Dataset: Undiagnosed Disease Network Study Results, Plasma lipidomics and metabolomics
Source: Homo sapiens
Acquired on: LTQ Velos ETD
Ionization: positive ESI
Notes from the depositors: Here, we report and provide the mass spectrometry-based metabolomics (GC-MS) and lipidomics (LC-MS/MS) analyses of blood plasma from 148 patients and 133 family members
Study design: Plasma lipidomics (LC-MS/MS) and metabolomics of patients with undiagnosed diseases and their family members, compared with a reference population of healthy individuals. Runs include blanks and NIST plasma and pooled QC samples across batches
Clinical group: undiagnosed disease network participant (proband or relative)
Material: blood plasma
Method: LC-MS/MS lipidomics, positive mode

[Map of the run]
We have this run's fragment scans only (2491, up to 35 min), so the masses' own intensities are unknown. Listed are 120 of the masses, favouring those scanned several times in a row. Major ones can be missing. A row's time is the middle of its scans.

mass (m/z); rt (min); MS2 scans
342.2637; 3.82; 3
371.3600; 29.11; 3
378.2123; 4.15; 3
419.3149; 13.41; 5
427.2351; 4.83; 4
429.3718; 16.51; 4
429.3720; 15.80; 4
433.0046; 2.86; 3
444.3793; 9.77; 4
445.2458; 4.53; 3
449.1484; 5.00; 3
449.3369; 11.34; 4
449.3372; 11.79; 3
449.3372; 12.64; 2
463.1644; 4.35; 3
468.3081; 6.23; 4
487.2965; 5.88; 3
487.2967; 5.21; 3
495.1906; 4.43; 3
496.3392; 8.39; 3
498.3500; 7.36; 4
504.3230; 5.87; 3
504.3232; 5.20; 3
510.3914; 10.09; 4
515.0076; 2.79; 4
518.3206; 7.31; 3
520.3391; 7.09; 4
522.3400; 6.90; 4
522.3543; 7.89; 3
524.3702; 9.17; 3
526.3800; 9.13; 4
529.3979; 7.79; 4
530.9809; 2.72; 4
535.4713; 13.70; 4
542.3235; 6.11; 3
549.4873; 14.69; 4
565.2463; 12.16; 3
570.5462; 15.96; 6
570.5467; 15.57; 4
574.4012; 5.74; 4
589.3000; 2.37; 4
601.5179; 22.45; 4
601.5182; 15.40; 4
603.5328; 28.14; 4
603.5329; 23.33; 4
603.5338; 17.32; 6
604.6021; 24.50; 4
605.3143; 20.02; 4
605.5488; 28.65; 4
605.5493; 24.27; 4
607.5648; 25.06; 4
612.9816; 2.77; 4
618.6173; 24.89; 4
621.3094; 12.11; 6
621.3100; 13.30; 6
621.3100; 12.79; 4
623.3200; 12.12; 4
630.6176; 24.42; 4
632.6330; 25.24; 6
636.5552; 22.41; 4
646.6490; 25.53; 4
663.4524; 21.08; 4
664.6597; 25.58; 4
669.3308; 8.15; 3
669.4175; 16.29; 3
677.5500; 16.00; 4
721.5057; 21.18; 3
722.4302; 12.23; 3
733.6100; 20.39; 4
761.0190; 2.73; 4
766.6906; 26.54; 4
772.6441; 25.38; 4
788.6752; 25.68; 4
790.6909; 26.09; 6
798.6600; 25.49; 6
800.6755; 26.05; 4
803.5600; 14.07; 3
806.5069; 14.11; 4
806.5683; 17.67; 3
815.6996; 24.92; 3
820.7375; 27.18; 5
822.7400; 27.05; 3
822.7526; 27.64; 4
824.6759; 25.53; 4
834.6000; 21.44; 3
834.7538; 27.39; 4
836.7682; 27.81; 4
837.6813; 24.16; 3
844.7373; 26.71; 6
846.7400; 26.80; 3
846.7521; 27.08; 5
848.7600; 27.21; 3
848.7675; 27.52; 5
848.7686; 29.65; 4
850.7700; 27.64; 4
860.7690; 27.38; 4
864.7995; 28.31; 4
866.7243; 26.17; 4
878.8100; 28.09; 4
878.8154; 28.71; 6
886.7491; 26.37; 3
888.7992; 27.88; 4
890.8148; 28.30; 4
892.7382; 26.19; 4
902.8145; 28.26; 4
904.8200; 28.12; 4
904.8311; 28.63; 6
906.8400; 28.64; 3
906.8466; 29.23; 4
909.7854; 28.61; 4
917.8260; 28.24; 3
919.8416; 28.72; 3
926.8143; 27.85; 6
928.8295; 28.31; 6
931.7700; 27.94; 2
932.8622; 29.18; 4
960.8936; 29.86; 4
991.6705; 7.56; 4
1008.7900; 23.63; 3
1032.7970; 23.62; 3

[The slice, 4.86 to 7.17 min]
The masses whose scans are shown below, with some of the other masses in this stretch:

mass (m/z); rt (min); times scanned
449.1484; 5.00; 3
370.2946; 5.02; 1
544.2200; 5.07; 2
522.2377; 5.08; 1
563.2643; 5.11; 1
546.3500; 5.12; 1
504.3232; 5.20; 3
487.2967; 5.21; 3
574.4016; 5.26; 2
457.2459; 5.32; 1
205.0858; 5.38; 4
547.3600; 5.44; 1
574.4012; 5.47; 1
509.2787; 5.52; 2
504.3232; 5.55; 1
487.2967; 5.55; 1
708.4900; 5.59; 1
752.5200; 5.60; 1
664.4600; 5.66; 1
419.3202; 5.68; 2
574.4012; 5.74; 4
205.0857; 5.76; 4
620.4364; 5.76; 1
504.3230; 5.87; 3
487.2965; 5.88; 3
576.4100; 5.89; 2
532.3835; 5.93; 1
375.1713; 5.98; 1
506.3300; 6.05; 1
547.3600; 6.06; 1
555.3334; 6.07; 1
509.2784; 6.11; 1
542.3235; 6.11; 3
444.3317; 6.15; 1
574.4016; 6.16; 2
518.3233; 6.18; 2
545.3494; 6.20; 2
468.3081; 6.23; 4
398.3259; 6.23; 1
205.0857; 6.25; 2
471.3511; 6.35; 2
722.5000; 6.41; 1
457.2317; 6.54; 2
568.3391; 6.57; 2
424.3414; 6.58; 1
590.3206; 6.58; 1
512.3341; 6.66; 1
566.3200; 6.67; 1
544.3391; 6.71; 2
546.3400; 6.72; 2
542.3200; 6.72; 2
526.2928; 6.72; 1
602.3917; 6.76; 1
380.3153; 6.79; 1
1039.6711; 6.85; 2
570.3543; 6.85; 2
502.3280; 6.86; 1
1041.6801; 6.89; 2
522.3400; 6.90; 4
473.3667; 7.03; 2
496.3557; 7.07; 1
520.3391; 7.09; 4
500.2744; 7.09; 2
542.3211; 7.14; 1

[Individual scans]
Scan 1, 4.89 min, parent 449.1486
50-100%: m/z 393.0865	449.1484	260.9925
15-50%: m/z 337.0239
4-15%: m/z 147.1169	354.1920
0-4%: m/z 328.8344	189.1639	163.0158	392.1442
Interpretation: Neutral losses: C4H8 to 393.0865. Small ions: 147.1169 C11H15+. Candidate ion formulas, none certain: C19H31O8P2+ 0.40; C24H27NaO5P+ 0.13.

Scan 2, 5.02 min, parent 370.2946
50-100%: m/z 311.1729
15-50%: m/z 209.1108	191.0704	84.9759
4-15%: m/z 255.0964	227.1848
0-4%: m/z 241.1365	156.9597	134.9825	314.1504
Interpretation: Tentative composition C21H40NO4+. This scan alone may not settle the call. Some main peaks are unassigned, so the spectrum may be mixed.

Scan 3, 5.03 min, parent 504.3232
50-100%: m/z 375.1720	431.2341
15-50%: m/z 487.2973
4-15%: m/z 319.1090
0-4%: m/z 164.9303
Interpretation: Tentative composition C29H47NO4P+.
Possible structures for C29H43O4P [M+NH4]+ (probability): CC(C)(C)c1cc2c(c(C(C)(C)C)c1)OP(=O)(O)Oc1c(cc(C(C)(C)C)cc1C(C)(C)C)C2, p=47%; not listed, p=53%
Annotated peaks: 487.2973: C29H44O4P+ (loss of NH3); 431.2341: C25H36O4P+ (loss of C4H11N); 375.1720: C21H28O4P+; 319.1090: C17H20O4P+

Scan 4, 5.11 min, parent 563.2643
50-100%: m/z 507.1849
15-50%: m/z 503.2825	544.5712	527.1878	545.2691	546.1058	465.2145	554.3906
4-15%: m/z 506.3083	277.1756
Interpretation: Tentative composition C34H35N4O4+. This scan alone may not settle the call. Some main peaks are unassigned, so the spectrum may be mixed.

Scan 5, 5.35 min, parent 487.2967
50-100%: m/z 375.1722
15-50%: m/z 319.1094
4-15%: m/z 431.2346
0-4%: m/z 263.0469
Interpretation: [M+H]+ of C29H43O4P; best candidate, uncertain: CC(C)(C)c1cc2c(c(C(C)(C)C)c1)OP(=O)(O)Oc1c(cc(C(C)(C)C)cc1C(C)(C)C)C2. Likely class: Organic phosphoric acids and derivatives.
Possible structures for C29H43O4P [M+H]+ (probability): CC(C)(C)c1cc2c(c(C(C)(C)C)c1)OP(=O)(O)Oc1c(cc(C(C)(C)C)cc1C(C)(C)C)C2, p=54%; CC(C)(C)c1ccc2c(C(C)(C)C)c1Cc1c(C(C)(C)C)ccc(c1C(C)(C)C)OP(=O)(O)O2, p=4%; COP1(=O)Oc2c(cc(C(C)(C)C)cc2C(C)(C)C)-c2cc(C(C)(C)C)cc(C(C)(C)C)c2O1, p=4%; CC(C)(C)c1cc2c(c(C(C)(C)C)c1)Cc1c(cc(C(C)(C)C)cc1C(C)(C)C)OP(=O)(O)O2, p=4%; not listed, p=34%
Annotated peaks: 431.2346: C25H36O4P+ (loss of C4H8); 375.1722: C21H28O4P+; 319.1094: C17H20O4P+

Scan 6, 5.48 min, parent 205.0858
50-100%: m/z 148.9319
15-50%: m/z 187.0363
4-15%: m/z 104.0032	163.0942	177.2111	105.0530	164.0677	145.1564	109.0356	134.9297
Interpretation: Ion formula C12H13O3+; adduct and structure open. This scan alone may not settle the call. Some main peaks are unassigned, so the spectrum may be mixed.

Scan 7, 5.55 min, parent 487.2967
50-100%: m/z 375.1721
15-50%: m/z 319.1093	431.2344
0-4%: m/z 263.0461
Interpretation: [M+H]+ of C29H43O4P; best candidate, uncertain: CC(C)(C)c1cc2c(c(C(C)(C)C)c1)OP(=O)(O)Oc1c(cc(C(C)(C)C)cc1C(C)(C)C)C2. Likely class: Organic phosphoric acids and derivatives.
Possible structures for C29H43O4P [M+H]+ (probability): CC(C)(C)c1cc2c(c(C(C)(C)C)c1)OP(=O)(O)Oc1c(cc(C(C)(C)C)cc1C(C)(C)C)C2, p=54%; CC(C)(C)c1ccc2c(C(C)(C)C)c1Cc1c(C(C)(C)C)ccc(c1C(C)(C)C)OP(=O)(O)O2, p=4%; COP1(=O)Oc2c(cc(C(C)(C)C)cc2C(C)(C)C)-c2cc(C(C)(C)C)cc(C(C)(C)C)c2O1, p=4%; CC(C)(C)c1cc2c(c(C(C)(C)C)c1)Cc1c(cc(C(C)(C)C)cc1C(C)(C)C)OP(=O)(O)O2, p=4%; not listed, p=34%
Annotated peaks: 431.2344: C25H36O4P+ (loss of C4H8); 375.1721: C21H28O4P+; 319.1093: C17H20O4P+

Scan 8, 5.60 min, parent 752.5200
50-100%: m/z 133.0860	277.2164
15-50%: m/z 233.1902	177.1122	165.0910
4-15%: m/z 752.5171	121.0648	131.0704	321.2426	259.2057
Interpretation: Candidate ion formulas, none certain: C42H75NO8P+ 0.77; C40H76NNaO8P+ 0.08. Top candidate: [M+H]+ of C42H74NO8P. If C42H75NO8P+: assigned ions: 321.2426 C20H33O3+, 277.2164 C18H29O2+, 259.2057 C18H27O+, 233.1902 C16H25O+, 165.0910 C10H13O2+, 131.0704 C6H11O3+, 121.0648 C8H9O+.

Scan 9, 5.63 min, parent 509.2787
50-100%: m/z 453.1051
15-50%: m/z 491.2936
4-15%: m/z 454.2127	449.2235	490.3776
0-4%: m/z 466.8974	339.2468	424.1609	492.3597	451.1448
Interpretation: Appears at about the same time as scan 7, and the two masses fit one molecule, C29H43O4P, as [M+H]+ there and [M+Na]+ here. The ion is then C29H43NaO4P+.

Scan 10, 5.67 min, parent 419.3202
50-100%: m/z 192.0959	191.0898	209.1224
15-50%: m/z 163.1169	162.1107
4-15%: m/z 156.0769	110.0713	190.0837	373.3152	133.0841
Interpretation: Small ions: 156.0769 C6H10N3O2+, 110.0713 C5H8N3+.

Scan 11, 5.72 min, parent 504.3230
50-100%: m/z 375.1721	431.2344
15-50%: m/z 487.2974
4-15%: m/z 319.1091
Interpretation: Tentative composition C29H47NO4P+.
Possible structures for C29H43O4P [M+NH4]+ (probability): CC(C)(C)c1cc2c(c(C(C)(C)C)c1)OP(=O)(O)Oc1c(cc(C(C)(C)C)cc1C(C)(C)C)C2, p=47%; not listed, p=53%
Annotated peaks: 487.2974: C29H44O4P+ (loss of NH3); 431.2344: C25H36O4P+ (loss of C4H11N); 375.1721: C21H28O4P+; 319.1091: C17H20O4P+

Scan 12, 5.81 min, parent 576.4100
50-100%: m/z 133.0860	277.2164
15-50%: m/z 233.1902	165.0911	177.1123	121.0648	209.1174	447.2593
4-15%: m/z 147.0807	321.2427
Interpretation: [M+NH4]+ of C30H54O9; best candidate, uncertain: Anapoe-X-114, CC(C)(C)CC(C)(C)c1ccc(OCCOCCOCCOCCOCCOCCOCCOCCO)cc1. Likely class: Benzene and substituted derivatives.
Possible structures for C30H54O9 [M+NH4]+ (probability): Anapoe-X-114, CC(C)(C)CC(C)(C)c1ccc(OCCOCCOCCOCCOCCOCCOCCOCCO)cc1, p=61%; not listed, p=39%
Annotated peaks: 447.2593: C22H39O9+; 277.2164: C18H29O2+; 233.1902: C16H25O+; 209.1174: C12H17O3+; 177.1123: C8H17O4+; 165.0911: C10H13O2+; 147.0807: C10H11O+; 133.0860: C6H13O3+; 121.0648: C8H9O+

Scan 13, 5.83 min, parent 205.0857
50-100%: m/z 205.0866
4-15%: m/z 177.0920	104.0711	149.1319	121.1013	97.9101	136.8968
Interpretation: Tentative composition C12H13O3+.

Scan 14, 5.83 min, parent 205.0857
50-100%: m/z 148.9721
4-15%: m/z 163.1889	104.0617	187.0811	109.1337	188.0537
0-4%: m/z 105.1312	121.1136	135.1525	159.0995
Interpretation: Tentative composition C12H13O3+. This scan alone may not settle the call. Some main peaks are unassigned, so the spectrum may be mixed.

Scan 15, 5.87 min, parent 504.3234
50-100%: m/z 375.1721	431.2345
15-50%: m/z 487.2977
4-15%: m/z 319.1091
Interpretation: Tentative composition C29H47NO4P+.
Possible structures for C29H43O4P [M+NH4]+ (probability): CC(C)(C)c1cc2c(c(C(C)(C)C)c1)OP(=O)(O)Oc1c(cc(C(C)(C)C)cc1C(C)(C)C)C2, p=47%; not listed, p=53%
Annotated peaks: 487.2977: C29H44O4P+ (loss of NH3); 431.2345: C25H36O4P+ (loss of C4H11N); 375.1721: C21H28O4P+; 319.1091: C17H20O4P+

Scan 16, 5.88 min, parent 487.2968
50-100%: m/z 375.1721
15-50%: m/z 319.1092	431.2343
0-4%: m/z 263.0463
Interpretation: [M+H]+ of C29H43O4P; best candidate, uncertain: CC(C)(C)c1cc2c(c(C(C)(C)C)c1)OP(=O)(O)Oc1c(cc(C(C)(C)C)cc1C(C)(C)C)C2. Likely class: Organic phosphoric acids and derivatives.
Possible structures for C29H43O4P [M+H]+ (probability): CC(C)(C)c1cc2c(c(C(C)(C)C)c1)OP(=O)(O)Oc1c(cc(C(C)(C)C)cc1C(C)(C)C)C2, p=54%; CC(C)(C)c1ccc2c(C(C)(C)C)c1Cc1c(C(C)(C)C)ccc(c1C(C)(C)C)OP(=O)(O)O2, p=4%; COP1(=O)Oc2c(cc(C(C)(C)C)cc2C(C)(C)C)-c2cc(C(C)(C)C)cc(C(C)(C)C)c2O1, p=4%; CC(C)(C)c1cc2c(c(C(C)(C)C)c1)Cc1c(cc(C(C)(C)C)cc1C(C)(C)C)OP(=O)(O)O2, p=4%; not listed, p=34%
Annotated peaks: 431.2343: C25H36O4P+ (loss of C4H8); 375.1721: C21H28O4P+; 319.1092: C17H20O4P+

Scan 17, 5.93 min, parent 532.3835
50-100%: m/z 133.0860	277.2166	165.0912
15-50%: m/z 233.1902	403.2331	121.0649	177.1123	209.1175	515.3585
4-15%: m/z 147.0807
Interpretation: Likely CC(C)(C)CC(C)(C)c1ccc(OCCOCCOCCOCCOCCOCCOCCO)cc1 (C28H50O8, [M+NH4]+). Likely class: Benzene and substituted derivatives.
Possible structures for C28H50O8 [M+NH4]+ (probability): CC(C)(C)CC(C)(C)c1ccc(OCCOCCOCCOCCOCCOCCOCCO)cc1, p=73%; not listed, p=27%
Annotated peaks: 515.3585: C28H51O8+ (loss of NH3); 403.2331: C20H35O8+ (piece *c1ccc(OCCOCCOCCOCCOCCOCCOCCO)cc1); 277.2166: C18H29O2+ (piece *CCOCCOc1ccc(C(C)(C)CC(C)(C)C)cc1); 233.1902: C16H25O+ (piece *CCOc1ccc(C(C)(C)CC(C)(C)C)cc1); 209.1175: C12H17O3+; 165.0912: C10H13O2+; 147.0807: C10H11O+; 121.0649: C8H9O+

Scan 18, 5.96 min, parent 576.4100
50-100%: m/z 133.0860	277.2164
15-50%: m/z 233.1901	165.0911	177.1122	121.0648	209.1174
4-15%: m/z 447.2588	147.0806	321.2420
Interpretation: [M+NH4]+ of C30H54O9; best candidate, uncertain: Anapoe-X-114, CC(C)(C)CC(C)(C)c1ccc(OCCOCCOCCOCCOCCOCCOCCOCCO)cc1. Likely class: Benzene and substituted derivatives.
Possible structures for C30H54O9 [M+NH4]+ (probability): Anapoe-X-114, CC(C)(C)CC(C)(C)c1ccc(OCCOCCOCCOCCOCCOCCOCCOCCO)cc1, p=61%; not listed, p=39%
Annotated peaks: 447.2588: C22H39O9+; 277.2164: C18H29O2+; 233.1901: C16H25O+; 209.1174: C12H17O3+; 177.1122: C8H17O4+; 165.0911: C10H13O2+; 147.0806: C10H11O+; 133.0860: C6H13O3+; 121.0648: C8H9O+

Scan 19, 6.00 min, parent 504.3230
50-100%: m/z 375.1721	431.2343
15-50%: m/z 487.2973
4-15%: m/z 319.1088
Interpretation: Elutes with scan 16, and together they fit one molecule, C29H43O4P, as [M+H]+ there and [M+NH4]+ here. The ion is then C29H47NO4P+.
Possible structures for C29H43O4P [M+NH4]+ (probability): CC(C)(C)c1cc2c(c(C(C)(C)C)c1)OP(=O)(O)Oc1c(cc(C(C)(C)C)cc1C(C)(C)C)C2, p=47%; not listed, p=53%
Annotated peaks: 487.2973: C29H44O4P+ (loss of NH3); 431.2343: C25H36O4P+ (loss of C4H11N); 375.1721: C21H28O4P+; 319.1088: C17H20O4P+

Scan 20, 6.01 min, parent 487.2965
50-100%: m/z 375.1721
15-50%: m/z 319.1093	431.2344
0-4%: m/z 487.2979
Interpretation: [M+H]+ of C29H43O4P; best candidate, uncertain: CC(C)(C)c1cc2c(c(C(C)(C)C)c1)OP(=O)(O)Oc1c(cc(C(C)(C)C)cc1C(C)(C)C)C2. Likely class: Organic phosphoric acids and derivatives.
Possible structures for C29H43O4P [M+H]+ (probability): CC(C)(C)c1cc2c(c(C(C)(C)C)c1)OP(=O)(O)Oc1c(cc(C(C)(C)C)cc1C(C)(C)C)C2, p=53%; CC(C)(C)c1ccc2c(C(C)(C)C)c1Cc1c(C(C)(C)C)ccc(c1C(C)(C)C)OP(=O)(O)O2, p=4%; COP1(=O)Oc2c(cc(C(C)(C)C)cc2C(C)(C)C)-c2cc(C(C)(C)C)cc(C(C)(C)C)c2O1, p=4%; CC(C)(C)c1cc2c(c(C(C)(C)C)c1)Cc1c(cc(C(C)(C)C)cc1C(C)(C)C)OP(=O)(O)O2, p=4%; not listed, p=35%
Annotated peaks: 487.2979: precursor; 431.2344: C25H36O4P+ (loss of C4H8); 375.1721: C21H28O4P+; 319.1093: C17H20O4P+

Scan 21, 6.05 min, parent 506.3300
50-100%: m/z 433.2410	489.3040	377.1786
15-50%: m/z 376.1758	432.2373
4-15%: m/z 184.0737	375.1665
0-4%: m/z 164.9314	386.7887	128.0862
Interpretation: Neutral losses: NH3 to 489.3040.

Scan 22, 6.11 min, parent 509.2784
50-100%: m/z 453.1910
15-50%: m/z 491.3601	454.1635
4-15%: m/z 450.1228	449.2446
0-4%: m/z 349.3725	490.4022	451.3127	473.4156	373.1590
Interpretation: Ion formula C29H43NaO4P+; adduct and structure open. This ion alone may not settle the call.

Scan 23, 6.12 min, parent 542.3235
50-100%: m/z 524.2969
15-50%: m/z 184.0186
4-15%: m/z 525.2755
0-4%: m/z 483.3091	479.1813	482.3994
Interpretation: Tentative composition C28H49NO7P+. Some main peaks are unassigned, so the spectrum may be mixed.

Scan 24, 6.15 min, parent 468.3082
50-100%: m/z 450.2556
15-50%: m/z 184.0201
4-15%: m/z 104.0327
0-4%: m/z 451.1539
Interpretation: Ion formula C22H47NO7P+; adduct and structure open. This scan alone may not settle the call. Some main peaks are unassigned, so the spectrum may be mixed.

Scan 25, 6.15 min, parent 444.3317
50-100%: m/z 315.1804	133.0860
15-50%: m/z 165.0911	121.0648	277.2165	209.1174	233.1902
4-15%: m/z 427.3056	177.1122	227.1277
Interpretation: Likely CC(C)(C)CC(C)(C)c1ccc(OCCOCCOCCOCCOCCO)cc1 (C24H42O6, [M+NH4]+).
Possible structures for C24H42O6 [M+NH4]+ (probability): CC(C)(C)CC(C)(C)c1ccc(OCCOCCOCCOCCOCCO)cc1, p=71%; CCCCCC(C)(C)c1ccc(OCCOCCOCCOCCOCCO)cc1, p=4%; not listed, p=25%
Annotated peaks: 427.3056: C24H43O6+ (loss of NH3); 315.1804: C16H27O6+ (piece *c1ccc(OCCOCCOCCOCCOCCO)cc1); 233.1902: C16H25O+ (piece *CCOc1ccc(C(C)(C)CC(C)(C)C)cc1); 227.1277: C12H19O4+; 209.1174: C12H17O3+; 165.0911: C10H13O2+; 121.0648: C8H9O+

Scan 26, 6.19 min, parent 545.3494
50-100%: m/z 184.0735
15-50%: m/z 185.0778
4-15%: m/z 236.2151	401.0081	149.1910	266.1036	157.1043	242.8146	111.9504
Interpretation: Tentative composition C31H50N2O4P+. This ion alone may not settle the call.
Annotated peaks: 184.0735: C5H15NO4P+

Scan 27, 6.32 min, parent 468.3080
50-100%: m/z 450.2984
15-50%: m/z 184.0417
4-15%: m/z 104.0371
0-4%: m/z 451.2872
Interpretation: Ion formula C22H47NO7P+; adduct and structure open. Likely class: Glycerophospholipids. This scan alone may not settle the call.
Annotated peaks: 450.2984: C22H45NO6P+ (loss of H2O)

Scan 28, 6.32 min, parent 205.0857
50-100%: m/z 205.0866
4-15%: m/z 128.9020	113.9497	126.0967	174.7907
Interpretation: Tentative composition C12H13O3+.

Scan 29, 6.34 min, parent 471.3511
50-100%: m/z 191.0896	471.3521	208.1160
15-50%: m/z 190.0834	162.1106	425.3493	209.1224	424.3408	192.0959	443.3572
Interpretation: Neutral losses: CO to 443.3572.

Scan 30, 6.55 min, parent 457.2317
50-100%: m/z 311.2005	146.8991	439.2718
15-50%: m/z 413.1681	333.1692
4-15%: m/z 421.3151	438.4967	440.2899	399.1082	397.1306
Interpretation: Tentative composition C25H33N2O6+.

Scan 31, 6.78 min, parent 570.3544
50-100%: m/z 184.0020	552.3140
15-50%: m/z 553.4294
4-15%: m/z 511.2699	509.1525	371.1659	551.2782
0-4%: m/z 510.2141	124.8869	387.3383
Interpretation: Tentative composition C30H53NO7P+. This scan alone may not settle the call.

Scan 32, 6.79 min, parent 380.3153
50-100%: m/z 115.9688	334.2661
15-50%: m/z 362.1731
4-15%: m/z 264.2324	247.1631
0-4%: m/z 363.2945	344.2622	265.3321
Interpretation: Tentative composition C23H42NO3+. Some main peaks are unassigned, so the spectrum may be mixed.

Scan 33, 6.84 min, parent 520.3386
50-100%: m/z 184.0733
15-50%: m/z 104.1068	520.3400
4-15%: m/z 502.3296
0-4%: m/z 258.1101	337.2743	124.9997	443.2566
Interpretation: Fragments are those of a lysophosphatidylcholine. Mass fits LPC 18:2, C26H50NO7P, as [M+H]+.
Annotated peaks: 520.3400: precursor; 502.3296: C26H49NO6P+ (loss of H2O); 184.0733: C5H15NO4P+; 104.1068: C5H14NO+

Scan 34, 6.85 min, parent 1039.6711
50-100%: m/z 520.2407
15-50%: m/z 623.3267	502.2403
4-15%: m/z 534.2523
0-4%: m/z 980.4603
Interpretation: Tentative composition C52H101N2O14P2+. This scan alone may not settle the call. Some main peaks are unassigned, so the spectrum may be mixed.

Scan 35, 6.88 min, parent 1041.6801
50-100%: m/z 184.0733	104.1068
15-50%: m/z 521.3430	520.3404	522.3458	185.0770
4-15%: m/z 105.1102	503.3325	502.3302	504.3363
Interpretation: Tentative composition C52H101N2O14P2+. The selected precursor is its M+2 isotope peak.

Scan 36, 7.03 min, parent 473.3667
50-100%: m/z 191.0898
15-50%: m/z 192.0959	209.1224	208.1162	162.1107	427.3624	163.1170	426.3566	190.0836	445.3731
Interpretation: Neutral losses: CO to 445.3731, CH2O2 to 427.3624.

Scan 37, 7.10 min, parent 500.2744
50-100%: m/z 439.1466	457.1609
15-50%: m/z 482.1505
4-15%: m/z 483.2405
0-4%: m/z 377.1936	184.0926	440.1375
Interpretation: Ion formula C23H44NNaO7P+; adduct and structure open. This scan alone may not settle the call. Some main peaks are unassigned, so the spectrum may be mixed.

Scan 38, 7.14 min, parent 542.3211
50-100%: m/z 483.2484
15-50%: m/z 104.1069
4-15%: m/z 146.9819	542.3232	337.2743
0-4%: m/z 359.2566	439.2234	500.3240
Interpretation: This mass peaks at the same time as that of scan 33, and the two masses fit one molecule, C26H50NO7P, as [M+H]+ there and [M+Na]+ here. So this ion is probably C26H50NNaO7P+.
Annotated peaks: 542.3232: precursor; 483.2484: C23H41NaO7P+ (loss of C3H9N); 337.2743: C21H37O3+; 146.9819: C2H5NaO4P+; 104.1069: C5H14NO+

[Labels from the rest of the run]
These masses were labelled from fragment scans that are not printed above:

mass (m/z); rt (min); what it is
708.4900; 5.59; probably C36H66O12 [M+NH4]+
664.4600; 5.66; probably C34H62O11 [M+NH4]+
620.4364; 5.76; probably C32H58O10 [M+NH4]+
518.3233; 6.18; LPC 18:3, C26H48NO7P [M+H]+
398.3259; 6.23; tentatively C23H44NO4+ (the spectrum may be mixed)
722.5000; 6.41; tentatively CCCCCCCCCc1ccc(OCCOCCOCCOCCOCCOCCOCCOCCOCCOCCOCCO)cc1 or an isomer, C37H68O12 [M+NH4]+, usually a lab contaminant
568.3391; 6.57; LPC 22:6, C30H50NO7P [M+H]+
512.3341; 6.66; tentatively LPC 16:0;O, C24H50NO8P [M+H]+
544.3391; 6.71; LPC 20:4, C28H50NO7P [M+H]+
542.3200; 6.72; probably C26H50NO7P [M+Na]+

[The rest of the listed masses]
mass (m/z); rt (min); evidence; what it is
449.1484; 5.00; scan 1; unlabelled
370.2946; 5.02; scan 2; tentatively C21H40NO4+ (the spectrum may be mixed)
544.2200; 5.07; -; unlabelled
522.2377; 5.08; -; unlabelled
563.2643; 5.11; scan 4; tentatively C34H35N4O4+ (the spectrum may be mixed)
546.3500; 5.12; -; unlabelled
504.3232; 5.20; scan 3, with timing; probably [M+NH4]+ of the molecule that gives 487.2967 (C29H43O4P), usually a lab contaminant
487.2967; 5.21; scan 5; tentatively CC(C)(C)c1cc2c(c(C(C)(C)C)c1)OP(=O)(O)Oc1c(cc(C(C)(C)C)cc1C(C)(C)C)C2, C29H43O4P [M+H]+, usually a lab contaminant
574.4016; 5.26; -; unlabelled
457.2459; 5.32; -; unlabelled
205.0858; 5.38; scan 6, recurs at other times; probably C12H13O3+ (the spectrum may be mixed) (perhaps background, or a peak's tail)
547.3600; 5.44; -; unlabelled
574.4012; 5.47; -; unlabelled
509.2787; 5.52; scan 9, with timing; probably [M+Na]+ of the molecule that gives 487.2967 (C29H43O4P), usually a lab contaminant
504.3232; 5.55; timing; probably [M+NH4]+ of the molecule that gives 487.2967 (C29H43O4P), usually a lab contaminant
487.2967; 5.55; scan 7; tentatively CC(C)(C)c1cc2c(c(C(C)(C)C)c1)OP(=O)(O)Oc1c(cc(C(C)(C)C)cc1C(C)(C)C)C2, C29H43O4P [M+H]+, usually a lab contaminant
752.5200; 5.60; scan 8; unlabelled
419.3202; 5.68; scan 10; unlabelled
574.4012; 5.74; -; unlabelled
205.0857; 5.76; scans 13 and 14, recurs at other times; tentatively C12H13O3+ (perhaps background, or a peak's tail)
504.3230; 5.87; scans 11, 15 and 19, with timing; probably [M+NH4]+ of the molecule that gives 487.2965 (C29H43O4P), usually a lab contaminant
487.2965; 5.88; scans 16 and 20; tentatively CC(C)(C)c1cc2c(c(C(C)(C)C)c1)OP(=O)(O)Oc1c(cc(C(C)(C)C)cc1C(C)(C)C)C2, C29H43O4P [M+H]+, usually a lab contaminant
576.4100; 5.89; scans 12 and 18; tentatively Anapoe-X-114, C30H54O9 [M+NH4]+, usually a lab contaminant
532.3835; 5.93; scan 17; likely CC(C)(C)CC(C)(C)c1ccc(OCCOCCOCCOCCOCCOCCOCCO)cc1, C28H50O8 [M+NH4]+, usually a lab contaminant
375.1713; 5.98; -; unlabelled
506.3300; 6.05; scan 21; unlabelled
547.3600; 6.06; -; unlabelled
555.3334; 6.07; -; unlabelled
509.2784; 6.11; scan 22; probably C29H43NaO4P+
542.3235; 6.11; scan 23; tentatively C28H49NO7P+ (the spectrum may be mixed)
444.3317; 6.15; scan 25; likely CC(C)(C)CC(C)(C)c1ccc(OCCOCCOCCOCCOCCO)cc1, C24H42O6 [M+NH4]+, usually a lab contaminant
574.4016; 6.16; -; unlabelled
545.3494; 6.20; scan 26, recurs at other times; tentatively C31H50N2O4P+ (perhaps background, or a peak's tail)
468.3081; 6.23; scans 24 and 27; probably C22H47NO7P+ (the spectrum may be mixed)
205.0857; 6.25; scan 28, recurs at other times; tentatively C12H13O3+ (perhaps background, or a peak's tail)
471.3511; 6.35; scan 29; unlabelled
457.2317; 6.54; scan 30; tentatively C25H33N2O6+
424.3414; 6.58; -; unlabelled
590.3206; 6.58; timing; probably [M+Na]+ of the molecule that gives 568.3391 (LPC 22:6)
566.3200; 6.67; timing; probably [M+Na]+ of the molecule that gives 544.3391 (LPC 20:4)
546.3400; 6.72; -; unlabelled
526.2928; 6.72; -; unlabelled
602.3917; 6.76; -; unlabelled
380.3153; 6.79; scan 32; tentatively C23H42NO3+ (the spectrum may be mixed)
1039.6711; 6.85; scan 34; tentatively C52H101N2O14P2+ (the spectrum may be mixed)
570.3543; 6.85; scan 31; tentatively C30H53NO7P+
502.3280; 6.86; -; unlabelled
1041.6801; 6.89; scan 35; perhaps an isotope peak of C52H101N2O14P2+
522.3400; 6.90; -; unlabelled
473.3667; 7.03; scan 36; unlabelled
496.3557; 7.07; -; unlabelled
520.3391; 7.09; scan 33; LPC 18:2, C26H50NO7P [M+H]+
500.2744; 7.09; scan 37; probably C23H44NNaO7P+ (the spectrum may be mixed)
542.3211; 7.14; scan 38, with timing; probably [M+Na]+ of the molecule that gives 520.3391 (LPC 18:2)

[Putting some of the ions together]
- At 5.21 min, 2 masses probably come from one molecule, tentatively CC(C)(C)c1cc2c(c(C(C)(C)C)c1)OP(=O)(O)Oc1c(cc(C(C)(C)C)cc1C(C)(C)C)C2 (C29H43O4P), usually a lab contaminant: 487.2967 [M+H]+ and 504.3232 [M+NH4]+.
- At 5.55 min, 3 masses probably come from one molecule, tentatively CC(C)(C)c1cc2c(c(C(C)(C)C)c1)OP(=O)(O)Oc1c(cc(C(C)(C)C)cc1C(C)(C)C)C2 (C29H43O4P), usually a lab contaminant: 487.2967 [M+H]+, 509.2787 [M+Na]+ and 504.3232 [M+NH4]+.
- At 5.88 min, 2 masses probably come from one molecule, tentatively CC(C)(C)c1cc2c(c(C(C)(C)C)c1)OP(=O)(O)Oc1c(cc(C(C)(C)C)cc1C(C)(C)C)C2 (C29H43O4P), usually a lab contaminant: 487.2965 [M+H]+ and 504.3230 [M+NH4]+.
- At 6.57 min, 2 masses probably come from one molecule, LPC 22:6 (C30H50NO7P): 568.3391 [M+H]+ and 590.3206 [M+Na]+.
- At 6.71 min, 2 masses probably come from one molecule, LPC 20:4 (C28H50NO7P): 544.3391 [M+H]+ and 566.3200 [M+Na]+.
- At 7.09 min, 2 masses probably come from one molecule, LPC 18:2 (C26H50NO7P): 520.3391 [M+H]+ and 542.3211 [M+Na]+.